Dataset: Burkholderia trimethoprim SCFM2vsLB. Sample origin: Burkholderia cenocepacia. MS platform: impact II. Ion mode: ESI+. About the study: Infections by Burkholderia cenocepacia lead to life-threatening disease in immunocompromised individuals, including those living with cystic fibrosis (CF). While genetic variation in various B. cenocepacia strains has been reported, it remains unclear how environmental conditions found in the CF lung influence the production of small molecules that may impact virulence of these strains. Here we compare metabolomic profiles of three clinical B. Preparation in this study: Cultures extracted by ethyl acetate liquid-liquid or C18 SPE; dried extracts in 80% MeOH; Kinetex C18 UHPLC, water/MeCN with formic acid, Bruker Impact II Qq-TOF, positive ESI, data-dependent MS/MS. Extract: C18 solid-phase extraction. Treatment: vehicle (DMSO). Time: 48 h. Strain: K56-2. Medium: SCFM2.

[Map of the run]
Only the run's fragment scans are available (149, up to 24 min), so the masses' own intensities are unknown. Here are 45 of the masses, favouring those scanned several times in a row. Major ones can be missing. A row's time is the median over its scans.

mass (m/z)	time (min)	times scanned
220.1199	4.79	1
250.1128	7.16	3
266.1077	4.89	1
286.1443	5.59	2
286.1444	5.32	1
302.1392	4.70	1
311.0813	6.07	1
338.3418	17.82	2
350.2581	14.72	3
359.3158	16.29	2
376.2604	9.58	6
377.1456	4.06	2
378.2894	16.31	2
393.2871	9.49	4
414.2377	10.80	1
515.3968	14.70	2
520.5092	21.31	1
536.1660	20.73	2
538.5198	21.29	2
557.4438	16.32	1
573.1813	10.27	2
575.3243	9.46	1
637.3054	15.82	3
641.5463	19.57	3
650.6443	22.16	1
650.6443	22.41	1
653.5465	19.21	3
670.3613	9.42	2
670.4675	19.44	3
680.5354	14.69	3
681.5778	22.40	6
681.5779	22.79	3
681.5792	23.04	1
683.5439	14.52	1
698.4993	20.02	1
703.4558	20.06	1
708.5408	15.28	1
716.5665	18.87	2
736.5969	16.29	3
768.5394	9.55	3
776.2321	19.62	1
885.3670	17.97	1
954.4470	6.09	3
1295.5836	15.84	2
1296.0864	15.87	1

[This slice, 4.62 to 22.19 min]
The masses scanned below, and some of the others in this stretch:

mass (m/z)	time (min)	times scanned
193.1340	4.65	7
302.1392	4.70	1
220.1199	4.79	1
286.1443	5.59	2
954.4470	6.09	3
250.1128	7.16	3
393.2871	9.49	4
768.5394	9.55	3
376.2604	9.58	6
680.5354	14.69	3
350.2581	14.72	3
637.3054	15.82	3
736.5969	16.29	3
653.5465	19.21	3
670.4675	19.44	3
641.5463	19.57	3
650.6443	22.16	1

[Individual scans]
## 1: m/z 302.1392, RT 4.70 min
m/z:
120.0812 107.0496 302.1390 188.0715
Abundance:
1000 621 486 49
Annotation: Ion formula C17H20NO4+; adduct and structure open.
Assigned peaks:
  m/z 107.0496 C7H7O+
  m/z 120.0812 C8H10N+
  m/z 188.0715 C11H10NO2+
  m/z 302.1390 C17H20NO4+ (precursor)

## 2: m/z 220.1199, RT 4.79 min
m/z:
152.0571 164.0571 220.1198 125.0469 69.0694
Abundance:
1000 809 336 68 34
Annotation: Likely formula C10H13N5O ([M+H]+, ion C10H14N5O+).
Assigned peaks:
  m/z 125.0469 C4H5N4O+ loss of C6H9N
  m/z 152.0571 C5H6N5O+ loss of C5H8
  m/z 164.0571 C6H6N5O+ loss of C4H8
  m/z 220.1198 C10H14N5O+ (precursor)
Ranked candidates for C10H13N5O [M+H]+:
  8-oxo-isopentenyladenine, CC(C)=CCNc1ncnc2[nH]c(=O)[nH]c12 (0.42)
  6-(3-methylbut-2-enylimino)-3,5-dihydropurin-2-one, CC(C)=CCN=C1NC(=O)NC2=NC=NC21 (0.18)
  other (0.40)

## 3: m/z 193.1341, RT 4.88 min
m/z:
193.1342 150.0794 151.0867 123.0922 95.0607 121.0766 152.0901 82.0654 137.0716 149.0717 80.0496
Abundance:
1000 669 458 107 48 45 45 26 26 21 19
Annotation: Likely formula C11H16N2O ([M+H]+, ion C11H17N2O+).
Assigned peaks:
  m/z 95.0607 C5H7N2+ loss of C6H10O
  m/z 121.0766 C7H9N2+ loss of C4H8O
  m/z 123.0922 C7H11N2+ loss of C4H6O
  m/z 151.0867 C8H11N2O+ loss of C3H6
  m/z 193.1342 C11H17N2O+ (precursor)
Ranked candidates for C11H16N2O [M+H]+:
  Le-pyrrolopyrazine B, CC(C)Cc1ncc2n(c1=O)CCC2 (0.50)
  other (0.50)

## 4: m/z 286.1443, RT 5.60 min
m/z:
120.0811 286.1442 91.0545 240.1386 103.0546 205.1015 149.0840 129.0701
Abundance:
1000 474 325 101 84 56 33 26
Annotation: Likely formula C17H19NO3 ([M+H]+, ion C17H20NO3+).
Assigned peaks:
  m/z 91.0545 C7H7+
  m/z 103.0546 C8H7+
  m/z 120.0811 C8H10N+
  m/z 205.1015 C16H13+
  m/z 240.1386 C16H18NO+ loss of CH2O2
  m/z 286.1442 C17H20NO3+ (precursor)

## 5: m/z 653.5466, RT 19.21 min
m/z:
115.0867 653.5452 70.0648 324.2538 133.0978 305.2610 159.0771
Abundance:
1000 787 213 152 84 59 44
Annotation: Ion formula C38H73N2O6+; adduct and structure open.
Assigned peaks:
  m/z 70.0648 C4H8N+
  m/z 115.0867 C5H11N2O+
  m/z 133.0978 C5H13N2O2+
  m/z 159.0771 C6H11N2O3+
  m/z 305.2610 C19H33N2O+
  m/z 324.2538 C19H34NO3+
  m/z 653.5452 C38H73N2O6+ (precursor)

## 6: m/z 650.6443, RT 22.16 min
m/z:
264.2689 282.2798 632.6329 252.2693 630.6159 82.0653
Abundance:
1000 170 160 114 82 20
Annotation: Fragments are those of a ceramide. Mass fits Cer 18:1;O2/24:0, C42H83NO3, as [M+H]+. Double-bond positions are not determined.
Assigned peaks:
  m/z 252.2693 C17H34N+
  m/z 264.2689 C18H34N+
  m/z 282.2798 C18H36NO+
  m/z 632.6329 C42H82NO2+ loss of H2O

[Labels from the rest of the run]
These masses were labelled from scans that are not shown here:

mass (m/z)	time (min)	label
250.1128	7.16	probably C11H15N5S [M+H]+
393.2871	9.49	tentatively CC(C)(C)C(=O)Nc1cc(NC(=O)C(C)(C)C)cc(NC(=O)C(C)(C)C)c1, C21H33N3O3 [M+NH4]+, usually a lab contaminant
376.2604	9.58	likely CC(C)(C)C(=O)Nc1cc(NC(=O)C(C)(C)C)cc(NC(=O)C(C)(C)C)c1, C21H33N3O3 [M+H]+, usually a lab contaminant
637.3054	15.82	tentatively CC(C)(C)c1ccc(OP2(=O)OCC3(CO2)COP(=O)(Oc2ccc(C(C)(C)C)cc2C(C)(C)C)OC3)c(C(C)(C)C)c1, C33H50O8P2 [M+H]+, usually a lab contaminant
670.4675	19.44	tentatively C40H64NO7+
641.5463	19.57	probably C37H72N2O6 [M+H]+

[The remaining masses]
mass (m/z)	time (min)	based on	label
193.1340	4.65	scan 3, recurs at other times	probably C11H16N2O [M+H]+ (perhaps background, or a peak's tail)
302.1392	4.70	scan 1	C17H20NO4+
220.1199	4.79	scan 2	probably C10H13N5O [M+H]+
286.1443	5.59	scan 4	probably C17H19NO3 [M+H]+
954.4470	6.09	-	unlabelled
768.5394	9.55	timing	probably [2M+NH4]+ of the molecule that gives 376.2604 (C21H33N3O3), usually a lab contaminant
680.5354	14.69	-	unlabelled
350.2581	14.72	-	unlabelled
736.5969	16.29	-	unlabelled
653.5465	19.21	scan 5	C38H73N2O6+
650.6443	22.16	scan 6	Cer 18:1;O2/24:0, C42H83NO3 [M+H]+

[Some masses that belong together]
- At 9.58 min, 2 masses probably come from one molecule, likely CC(C)(C)C(=O)Nc1cc(NC(=O)C(C)(C)C)cc(NC(=O)C(C)(C)C)c1 (C21H33N3O3), usually a lab contaminant: 376.2604 [M+H]+ and 768.5394 [2M+NH4]+.